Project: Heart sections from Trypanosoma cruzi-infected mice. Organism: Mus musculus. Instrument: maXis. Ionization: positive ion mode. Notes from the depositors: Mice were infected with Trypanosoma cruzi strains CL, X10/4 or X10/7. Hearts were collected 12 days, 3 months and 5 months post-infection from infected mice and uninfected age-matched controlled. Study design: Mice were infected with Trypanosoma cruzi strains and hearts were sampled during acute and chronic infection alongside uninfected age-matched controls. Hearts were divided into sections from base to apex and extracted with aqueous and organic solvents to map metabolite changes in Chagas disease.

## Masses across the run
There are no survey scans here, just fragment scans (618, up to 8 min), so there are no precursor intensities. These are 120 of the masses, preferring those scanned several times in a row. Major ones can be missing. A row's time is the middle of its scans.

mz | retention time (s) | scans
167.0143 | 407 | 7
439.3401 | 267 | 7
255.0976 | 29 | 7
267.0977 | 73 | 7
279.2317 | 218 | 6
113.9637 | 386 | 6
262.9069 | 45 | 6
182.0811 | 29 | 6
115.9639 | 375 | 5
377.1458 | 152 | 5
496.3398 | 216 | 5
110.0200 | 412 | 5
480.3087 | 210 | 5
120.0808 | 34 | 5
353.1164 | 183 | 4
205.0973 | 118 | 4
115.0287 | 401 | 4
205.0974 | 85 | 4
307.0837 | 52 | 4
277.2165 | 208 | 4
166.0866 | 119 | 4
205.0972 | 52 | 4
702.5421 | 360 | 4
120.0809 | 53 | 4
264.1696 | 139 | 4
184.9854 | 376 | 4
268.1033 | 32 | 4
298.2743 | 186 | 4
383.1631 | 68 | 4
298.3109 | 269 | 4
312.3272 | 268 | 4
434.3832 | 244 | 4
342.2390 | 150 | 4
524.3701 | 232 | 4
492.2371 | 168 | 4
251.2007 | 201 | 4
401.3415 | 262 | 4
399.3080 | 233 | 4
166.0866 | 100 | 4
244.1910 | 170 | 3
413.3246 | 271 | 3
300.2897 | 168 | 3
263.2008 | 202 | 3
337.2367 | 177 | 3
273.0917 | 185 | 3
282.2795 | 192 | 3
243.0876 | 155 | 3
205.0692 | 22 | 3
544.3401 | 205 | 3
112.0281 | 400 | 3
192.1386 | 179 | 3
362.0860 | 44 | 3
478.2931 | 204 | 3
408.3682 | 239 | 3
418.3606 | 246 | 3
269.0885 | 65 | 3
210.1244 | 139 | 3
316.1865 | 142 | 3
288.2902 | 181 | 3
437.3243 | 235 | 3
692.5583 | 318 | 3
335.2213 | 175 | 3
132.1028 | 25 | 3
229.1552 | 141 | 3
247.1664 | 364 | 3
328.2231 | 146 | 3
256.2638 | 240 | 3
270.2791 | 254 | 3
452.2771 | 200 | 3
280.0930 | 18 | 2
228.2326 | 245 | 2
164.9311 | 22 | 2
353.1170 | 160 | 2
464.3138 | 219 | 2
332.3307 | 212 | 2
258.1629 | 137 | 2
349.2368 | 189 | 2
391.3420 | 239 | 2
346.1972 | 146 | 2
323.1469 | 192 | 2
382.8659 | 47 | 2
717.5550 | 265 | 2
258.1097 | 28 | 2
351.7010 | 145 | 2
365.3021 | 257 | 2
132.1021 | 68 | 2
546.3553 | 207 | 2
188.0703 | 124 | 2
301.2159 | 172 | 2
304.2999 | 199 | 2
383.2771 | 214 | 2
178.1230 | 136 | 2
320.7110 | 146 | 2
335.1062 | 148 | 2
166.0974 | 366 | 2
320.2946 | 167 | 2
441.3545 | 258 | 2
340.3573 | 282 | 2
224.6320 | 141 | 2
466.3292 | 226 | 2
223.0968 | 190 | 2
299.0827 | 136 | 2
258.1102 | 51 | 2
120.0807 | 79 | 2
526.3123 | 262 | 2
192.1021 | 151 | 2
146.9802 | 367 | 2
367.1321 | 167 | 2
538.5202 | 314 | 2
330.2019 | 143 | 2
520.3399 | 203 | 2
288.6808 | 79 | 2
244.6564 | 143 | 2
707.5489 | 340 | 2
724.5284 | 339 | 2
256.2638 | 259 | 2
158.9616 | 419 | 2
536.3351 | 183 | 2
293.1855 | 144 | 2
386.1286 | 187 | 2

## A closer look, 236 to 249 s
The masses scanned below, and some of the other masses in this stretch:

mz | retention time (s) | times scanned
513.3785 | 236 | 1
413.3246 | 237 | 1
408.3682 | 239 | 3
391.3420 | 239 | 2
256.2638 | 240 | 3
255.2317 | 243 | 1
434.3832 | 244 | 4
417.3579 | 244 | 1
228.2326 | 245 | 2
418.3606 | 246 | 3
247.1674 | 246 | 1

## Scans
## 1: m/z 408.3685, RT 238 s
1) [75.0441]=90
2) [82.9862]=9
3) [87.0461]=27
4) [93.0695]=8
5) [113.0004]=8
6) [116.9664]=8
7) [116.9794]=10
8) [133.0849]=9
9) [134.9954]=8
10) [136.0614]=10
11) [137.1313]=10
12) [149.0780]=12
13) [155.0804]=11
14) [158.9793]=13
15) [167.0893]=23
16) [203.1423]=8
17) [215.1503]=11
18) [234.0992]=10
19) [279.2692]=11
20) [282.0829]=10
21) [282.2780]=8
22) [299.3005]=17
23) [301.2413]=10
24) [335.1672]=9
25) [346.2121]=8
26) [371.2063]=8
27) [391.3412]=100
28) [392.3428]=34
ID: Tentative composition C22H50NO5+. Another ion of the same compound would help confirm this. Estimated probability 0.89.
Peaks: 75.0441 = C3H7O2+ | 93.0695 = C7H9+ | 137.1313 = C10H17+ | 279.2692 = C19H35O+ | 391.3412 = C22H47O5+ loss of NH3

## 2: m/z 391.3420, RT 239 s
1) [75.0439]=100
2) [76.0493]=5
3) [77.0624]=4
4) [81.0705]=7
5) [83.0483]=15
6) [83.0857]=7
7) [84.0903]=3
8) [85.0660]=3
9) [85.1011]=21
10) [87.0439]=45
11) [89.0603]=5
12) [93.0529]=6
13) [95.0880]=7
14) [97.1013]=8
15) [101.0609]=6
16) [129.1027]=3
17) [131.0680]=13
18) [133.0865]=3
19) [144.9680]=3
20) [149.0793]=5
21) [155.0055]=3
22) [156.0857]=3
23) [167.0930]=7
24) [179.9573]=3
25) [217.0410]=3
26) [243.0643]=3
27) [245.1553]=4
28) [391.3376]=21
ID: Tentatively 3-(3-hexadecoxy-2-hydroxypropoxy)propane-1,2-diol, CCCCCCCCCCCCCCCCOCC(O)COCC(O)CO or a related isomer (C22H46O5, [M+H]+). Estimated probability 0.52.
Candidates for C22H46O5 [M+H]+, with the chance of each: 3-(3-hexadecoxy-2-hydroxypropoxy)propane-1,2-diol, CCCCCCCCCCCCCCCCOCC(O)COCC(O)CO: 28% | CC(C)CCCC(C)CCCC(C)CCCOCC(O)COCC(O)CO: 18% | something else: 54%
Peaks: 75.0439 = C3H7O2+ | 81.0705 = C6H9+ | 83.0483 = C5H7O+ | 83.0857 = C6H11+ | 85.1011 = C6H13+ | 87.0439 = C4H7O2+ | 97.1013 = C7H13+ | 391.3376 = C22H47O5+ (precursor)

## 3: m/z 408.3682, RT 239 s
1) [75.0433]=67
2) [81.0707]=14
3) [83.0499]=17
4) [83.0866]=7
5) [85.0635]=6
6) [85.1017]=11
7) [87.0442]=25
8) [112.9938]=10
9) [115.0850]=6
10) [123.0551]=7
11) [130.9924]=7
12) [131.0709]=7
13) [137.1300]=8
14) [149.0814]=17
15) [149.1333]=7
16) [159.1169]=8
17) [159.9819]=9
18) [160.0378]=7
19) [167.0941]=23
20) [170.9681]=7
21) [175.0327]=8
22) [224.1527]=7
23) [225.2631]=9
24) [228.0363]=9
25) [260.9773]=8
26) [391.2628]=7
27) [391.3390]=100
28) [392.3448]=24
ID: Elutes with scan 2, and the two masses fit one molecule, C22H46O5, as [M+H]+ there and [M+NH4]+ here. That would make the ion C22H50NO5+.
Peaks: 75.0433 = C3H7O2+ | 81.0707 = C6H9+ | 83.0499 = C5H7O+ | 83.0866 = C6H11+ | 85.1017 = C6H13+ | 87.0442 = C4H7O2+ | 131.0709 = C6H11O3+ | 149.0814 = C6H13O4+ | 149.1333 = C11H17+ | 159.1169 = C12H15+ | 391.3390 = C22H47O5+ loss of NH3

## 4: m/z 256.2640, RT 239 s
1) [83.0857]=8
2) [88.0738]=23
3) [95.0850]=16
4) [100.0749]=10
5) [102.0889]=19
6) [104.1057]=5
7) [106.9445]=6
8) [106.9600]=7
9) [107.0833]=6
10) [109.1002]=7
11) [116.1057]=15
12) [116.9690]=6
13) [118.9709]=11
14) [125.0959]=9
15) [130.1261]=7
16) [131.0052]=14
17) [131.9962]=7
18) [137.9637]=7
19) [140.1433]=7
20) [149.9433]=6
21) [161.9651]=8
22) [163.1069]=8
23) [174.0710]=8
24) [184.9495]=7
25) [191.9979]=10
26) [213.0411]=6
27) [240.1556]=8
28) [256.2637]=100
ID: Tentative composition C16H34NO+.

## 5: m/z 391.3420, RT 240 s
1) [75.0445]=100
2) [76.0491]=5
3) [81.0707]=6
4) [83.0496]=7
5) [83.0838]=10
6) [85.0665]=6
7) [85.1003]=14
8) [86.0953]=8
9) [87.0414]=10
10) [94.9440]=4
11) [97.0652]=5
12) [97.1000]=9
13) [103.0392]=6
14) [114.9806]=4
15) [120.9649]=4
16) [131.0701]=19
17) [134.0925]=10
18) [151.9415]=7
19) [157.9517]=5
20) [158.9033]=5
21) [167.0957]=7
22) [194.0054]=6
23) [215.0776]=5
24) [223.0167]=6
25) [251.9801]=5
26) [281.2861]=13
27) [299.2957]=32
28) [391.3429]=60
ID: Tentatively 3-(3-hexadecoxy-2-hydroxypropoxy)propane-1,2-diol, CCCCCCCCCCCCCCCCOCC(O)COCC(O)CO or a related isomer (C22H46O5, [M+H]+). Estimated probability 0.51. Likely class: Glycerolipids. A better scan would help confirm this.
Candidates for C22H46O5 [M+H]+, with the chance of each: 3-(3-hexadecoxy-2-hydroxypropoxy)propane-1,2-diol, CCCCCCCCCCCCCCCCOCC(O)COCC(O)CO: 25% | CC(C)CCCC(C)CCCC(C)CCCOCC(O)COCC(O)CO: 17% | something else: 58%
Peaks: 75.0445 = C3H7O2+ | 81.0707 = C6H9+ | 83.0496 = C5H7O+ | 85.1003 = C6H13+ | 97.0652 = C6H9O+ | 97.1000 = C7H13+ | 103.0392 = C4H7O3+ | 131.0701 = C6H11O3+ | 299.2957 = C19H39O2+ loss of C3H8O3 | 391.3429 = C22H47O5+ (precursor)

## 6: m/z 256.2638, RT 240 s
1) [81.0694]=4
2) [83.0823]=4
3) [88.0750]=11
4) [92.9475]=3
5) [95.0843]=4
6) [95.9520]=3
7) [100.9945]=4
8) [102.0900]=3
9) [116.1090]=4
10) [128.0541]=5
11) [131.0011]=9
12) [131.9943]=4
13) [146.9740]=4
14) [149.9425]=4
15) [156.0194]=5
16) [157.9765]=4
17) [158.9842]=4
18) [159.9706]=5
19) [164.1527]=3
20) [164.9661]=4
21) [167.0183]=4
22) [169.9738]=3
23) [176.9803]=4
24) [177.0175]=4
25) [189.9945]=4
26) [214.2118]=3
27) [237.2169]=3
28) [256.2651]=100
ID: Tentative composition C16H34NO+.

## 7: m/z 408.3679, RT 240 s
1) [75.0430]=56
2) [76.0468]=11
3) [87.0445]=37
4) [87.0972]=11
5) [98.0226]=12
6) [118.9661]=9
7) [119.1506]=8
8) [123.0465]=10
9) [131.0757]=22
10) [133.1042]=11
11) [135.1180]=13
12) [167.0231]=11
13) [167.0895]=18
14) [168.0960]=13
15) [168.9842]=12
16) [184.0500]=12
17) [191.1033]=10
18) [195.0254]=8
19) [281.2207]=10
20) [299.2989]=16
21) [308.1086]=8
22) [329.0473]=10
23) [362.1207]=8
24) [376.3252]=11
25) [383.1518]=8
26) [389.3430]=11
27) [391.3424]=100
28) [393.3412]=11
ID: Comes out with scan 2, and the two masses fit one molecule, C22H46O5, as [M+H]+ there and [M+NH4]+ here. That would make the ion C22H50NO5+.

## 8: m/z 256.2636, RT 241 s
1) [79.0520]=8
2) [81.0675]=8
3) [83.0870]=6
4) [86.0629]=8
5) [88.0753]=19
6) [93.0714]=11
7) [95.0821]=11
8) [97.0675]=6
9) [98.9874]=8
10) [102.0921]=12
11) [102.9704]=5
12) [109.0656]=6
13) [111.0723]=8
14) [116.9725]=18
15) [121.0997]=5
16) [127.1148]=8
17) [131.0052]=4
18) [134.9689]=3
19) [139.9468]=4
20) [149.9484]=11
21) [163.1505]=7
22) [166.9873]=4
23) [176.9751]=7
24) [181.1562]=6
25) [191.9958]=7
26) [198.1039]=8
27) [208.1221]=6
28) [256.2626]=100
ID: Ion C16H34NO+, likely [M+H]+ of C16H33NO; structure open.

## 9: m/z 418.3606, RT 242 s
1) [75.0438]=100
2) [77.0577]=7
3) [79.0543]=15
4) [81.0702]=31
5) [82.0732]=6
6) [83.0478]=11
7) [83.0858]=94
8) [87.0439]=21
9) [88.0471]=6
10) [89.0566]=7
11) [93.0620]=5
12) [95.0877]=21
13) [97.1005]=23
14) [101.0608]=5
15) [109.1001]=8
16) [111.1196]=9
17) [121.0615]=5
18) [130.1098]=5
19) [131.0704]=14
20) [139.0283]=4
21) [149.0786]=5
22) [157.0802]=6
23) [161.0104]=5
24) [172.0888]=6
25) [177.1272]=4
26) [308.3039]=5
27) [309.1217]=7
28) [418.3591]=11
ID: Ion C24H49O5+, likely [M+H]+ of C24H48O5; structure open. What was isolated is the M+1 isotope of that ion. Estimated probability 0.79.

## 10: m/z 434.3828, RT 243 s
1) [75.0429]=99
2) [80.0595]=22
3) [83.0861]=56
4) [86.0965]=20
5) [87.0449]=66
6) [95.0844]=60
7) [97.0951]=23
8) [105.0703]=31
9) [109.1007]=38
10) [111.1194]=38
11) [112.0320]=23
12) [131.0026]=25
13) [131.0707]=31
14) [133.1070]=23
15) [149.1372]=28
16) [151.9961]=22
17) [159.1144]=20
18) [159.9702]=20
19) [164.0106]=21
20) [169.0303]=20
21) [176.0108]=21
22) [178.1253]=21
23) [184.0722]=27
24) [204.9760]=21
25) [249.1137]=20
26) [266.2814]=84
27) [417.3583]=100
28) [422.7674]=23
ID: Tentative composition C24H52NO5+. Another ion of the same compound would help confirm this.

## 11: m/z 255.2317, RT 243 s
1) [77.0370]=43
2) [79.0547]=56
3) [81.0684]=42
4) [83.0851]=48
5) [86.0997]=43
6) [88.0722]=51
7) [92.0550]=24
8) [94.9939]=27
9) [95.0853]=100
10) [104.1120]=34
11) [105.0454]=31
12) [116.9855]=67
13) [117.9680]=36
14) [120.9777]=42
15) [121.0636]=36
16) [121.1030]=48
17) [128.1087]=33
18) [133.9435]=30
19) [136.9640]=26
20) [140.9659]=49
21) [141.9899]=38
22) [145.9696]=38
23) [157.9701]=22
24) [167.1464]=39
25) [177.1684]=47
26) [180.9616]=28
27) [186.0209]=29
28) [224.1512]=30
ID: Ion C16H31O2+, likely [M+H]+ of C16H30O2; structure open. Some main peaks are unassigned, so the spectrum may be mixed.

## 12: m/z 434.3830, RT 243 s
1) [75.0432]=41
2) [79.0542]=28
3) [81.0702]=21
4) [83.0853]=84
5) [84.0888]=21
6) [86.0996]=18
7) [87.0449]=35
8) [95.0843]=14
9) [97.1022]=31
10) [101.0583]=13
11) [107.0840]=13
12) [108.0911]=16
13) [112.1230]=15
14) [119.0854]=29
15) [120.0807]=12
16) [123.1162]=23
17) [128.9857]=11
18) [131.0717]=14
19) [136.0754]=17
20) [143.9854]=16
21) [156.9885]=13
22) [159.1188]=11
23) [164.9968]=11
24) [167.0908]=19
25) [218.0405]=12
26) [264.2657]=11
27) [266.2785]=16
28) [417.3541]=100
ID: Tentative composition C24H52NO5+. Another ion of the same compound would help confirm this.

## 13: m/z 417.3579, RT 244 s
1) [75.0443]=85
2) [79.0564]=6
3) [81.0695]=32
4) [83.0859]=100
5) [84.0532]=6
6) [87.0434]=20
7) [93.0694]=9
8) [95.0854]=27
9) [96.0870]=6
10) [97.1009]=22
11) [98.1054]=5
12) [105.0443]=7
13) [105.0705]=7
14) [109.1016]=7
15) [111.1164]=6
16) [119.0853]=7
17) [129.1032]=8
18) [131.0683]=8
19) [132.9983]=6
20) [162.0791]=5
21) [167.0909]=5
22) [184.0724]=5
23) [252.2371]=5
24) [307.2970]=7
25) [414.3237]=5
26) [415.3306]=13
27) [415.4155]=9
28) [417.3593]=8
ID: Ion C24H49O5+, likely [M+H]+ of C24H48O5; structure open. Estimated probability 0.90.
Candidates for C24H48O5 [M+H]+, with the chance of each: CCCCCCCCC=CCCCCCCCCOCC(O)COCC(O)CO: 52% | CCCCCCCCC=CCCCCCCCCOC(CO)COCC(O)CO: 5% | something else: 43%
Peaks: 75.0443 = C3H7O2+ | 81.0695 = C6H9+ | 83.0859 = C6H11+ | 87.0434 = C4H7O2+ | 93.0694 = C7H9+ | 95.0854 = C7H11+ | 97.1009 = C7H13+ | 105.0705 = C8H9+ | 109.1016 = C8H13+ | 111.1164 = C8H15+ | 119.0853 = C9H11+ | 167.0909 = C6H15O5+ | 417.3593 = C24H49O5+ (precursor)

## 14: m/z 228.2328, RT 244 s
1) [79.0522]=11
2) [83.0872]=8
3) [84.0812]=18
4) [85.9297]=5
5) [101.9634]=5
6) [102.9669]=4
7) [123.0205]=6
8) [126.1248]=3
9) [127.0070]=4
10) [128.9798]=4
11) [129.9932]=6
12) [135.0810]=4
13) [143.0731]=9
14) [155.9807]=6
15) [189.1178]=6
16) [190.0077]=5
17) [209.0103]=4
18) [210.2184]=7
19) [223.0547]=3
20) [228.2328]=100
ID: The ion is C14H30NO+. A better scan would help confirm this.

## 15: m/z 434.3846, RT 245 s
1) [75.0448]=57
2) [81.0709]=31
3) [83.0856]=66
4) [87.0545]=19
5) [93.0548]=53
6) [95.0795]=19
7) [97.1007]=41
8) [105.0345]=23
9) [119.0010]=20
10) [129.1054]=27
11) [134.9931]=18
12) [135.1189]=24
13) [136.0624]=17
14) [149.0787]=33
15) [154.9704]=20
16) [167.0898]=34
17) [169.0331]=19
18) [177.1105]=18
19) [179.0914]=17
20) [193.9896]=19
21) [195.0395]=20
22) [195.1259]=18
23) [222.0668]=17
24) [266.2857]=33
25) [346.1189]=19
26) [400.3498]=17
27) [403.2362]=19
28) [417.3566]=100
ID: Comes out with scan 13, and together they fit one molecule, C24H48O5, as [M+H]+ there and [M+NH4]+ here. The ion is then C24H52NO5+.

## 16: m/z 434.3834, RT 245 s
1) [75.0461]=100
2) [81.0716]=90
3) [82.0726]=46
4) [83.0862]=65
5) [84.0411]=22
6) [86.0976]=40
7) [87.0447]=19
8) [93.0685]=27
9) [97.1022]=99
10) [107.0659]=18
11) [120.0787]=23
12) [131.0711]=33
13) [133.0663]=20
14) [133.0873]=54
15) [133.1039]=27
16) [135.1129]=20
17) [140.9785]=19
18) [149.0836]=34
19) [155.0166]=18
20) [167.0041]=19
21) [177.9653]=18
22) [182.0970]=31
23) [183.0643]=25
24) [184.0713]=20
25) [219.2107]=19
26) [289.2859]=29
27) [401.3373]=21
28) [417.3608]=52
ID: Appears at about the same time as scan 13, and the two masses fit one molecule, C24H48O5, as [M+H]+ there and [M+NH4]+ here. The ion is then C24H52NO5+.

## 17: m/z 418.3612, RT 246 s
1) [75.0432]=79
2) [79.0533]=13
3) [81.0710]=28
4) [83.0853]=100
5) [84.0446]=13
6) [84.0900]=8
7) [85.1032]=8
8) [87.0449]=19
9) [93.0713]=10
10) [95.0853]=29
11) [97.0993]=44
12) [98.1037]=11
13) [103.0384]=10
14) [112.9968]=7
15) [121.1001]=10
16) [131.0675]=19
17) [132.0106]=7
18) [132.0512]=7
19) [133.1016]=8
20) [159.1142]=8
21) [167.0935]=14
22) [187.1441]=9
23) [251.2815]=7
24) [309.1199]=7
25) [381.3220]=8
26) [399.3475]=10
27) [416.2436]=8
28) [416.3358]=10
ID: Ion C24H49O5+, likely [M+H]+ of C24H48O5; structure open. What was isolated is the M+1 isotope of that ion. Estimated probability 0.76.

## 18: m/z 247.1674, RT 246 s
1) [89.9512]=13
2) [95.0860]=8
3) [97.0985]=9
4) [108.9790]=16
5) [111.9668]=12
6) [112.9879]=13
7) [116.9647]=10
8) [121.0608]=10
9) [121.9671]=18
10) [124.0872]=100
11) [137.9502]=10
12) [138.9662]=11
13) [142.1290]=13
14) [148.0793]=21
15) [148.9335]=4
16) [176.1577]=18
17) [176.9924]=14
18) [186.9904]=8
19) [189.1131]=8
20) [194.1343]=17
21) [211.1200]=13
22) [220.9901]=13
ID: The ion is C12H19N6+. A better scan would help confirm this. Some main peaks are unassigned, so the spectrum may be mixed.

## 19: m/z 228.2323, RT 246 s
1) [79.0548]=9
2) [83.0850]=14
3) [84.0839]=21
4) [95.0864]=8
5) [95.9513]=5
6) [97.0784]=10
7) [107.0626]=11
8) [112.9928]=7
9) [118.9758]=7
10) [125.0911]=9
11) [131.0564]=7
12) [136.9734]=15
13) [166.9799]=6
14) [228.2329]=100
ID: The ion is C14H30NO+. A better scan would help confirm this.

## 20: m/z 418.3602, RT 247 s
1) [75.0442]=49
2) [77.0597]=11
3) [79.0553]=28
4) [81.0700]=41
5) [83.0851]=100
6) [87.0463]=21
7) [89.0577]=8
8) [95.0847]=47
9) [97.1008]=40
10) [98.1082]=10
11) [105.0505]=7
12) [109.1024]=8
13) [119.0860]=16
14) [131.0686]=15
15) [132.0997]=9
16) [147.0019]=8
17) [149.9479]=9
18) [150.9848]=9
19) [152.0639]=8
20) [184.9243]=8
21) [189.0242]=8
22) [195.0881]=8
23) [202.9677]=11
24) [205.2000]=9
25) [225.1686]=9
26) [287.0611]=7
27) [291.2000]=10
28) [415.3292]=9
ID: Ion C24H49O5+, likely [M+H]+ of C24H48O5; structure open. What was isolated is the M+1 isotope of that ion. Estimated probability 0.72.

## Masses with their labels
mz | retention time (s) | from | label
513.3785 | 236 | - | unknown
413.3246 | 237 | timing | probably [M+Na]+ of the molecule that gives 391.3420 (C22H46O5), usually a lab contaminant
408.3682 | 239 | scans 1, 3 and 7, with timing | probably [M+NH4]+ of the molecule that gives 391.3420 (C22H46O5), usually a lab contaminant
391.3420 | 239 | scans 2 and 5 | tentatively 3-(3-hexadecoxy-2-hydroxypropoxy)propane-1,2-diol or an isomer, C22H46O5 [M+H]+, usually a lab contaminant
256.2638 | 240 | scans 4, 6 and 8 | probably C16H33NO [M+H]+
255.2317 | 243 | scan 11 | probably C16H30O2 [M+H]+ (the spectrum may be mixed)
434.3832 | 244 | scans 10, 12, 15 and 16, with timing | probably [M+NH4]+ of the molecule that gives 417.3579 (C24H48O5)
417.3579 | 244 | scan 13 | probably C24H48O5 [M+H]+
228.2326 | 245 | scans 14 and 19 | probably C14H30NO+
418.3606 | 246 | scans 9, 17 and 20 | perhaps an isotope peak of C24H49O5+
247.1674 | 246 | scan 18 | probably C12H19N6+ (the spectrum may be mixed)

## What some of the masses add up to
- At 239 s, 3 masses probably come from one molecule, tentatively 3-(3-hexadecoxy-2-hydroxypropoxy)propane-1,2-diol or an isomer (C22H46O5), usually a lab contaminant: 391.3420 [M+H]+, 413.3246 [M+Na]+ and 408.3682 [M+NH4]+.
- At 244 s, 2 masses probably come from one molecule, C24H48O5: 417.3579 [M+H]+ and 434.3832 [M+NH4]+.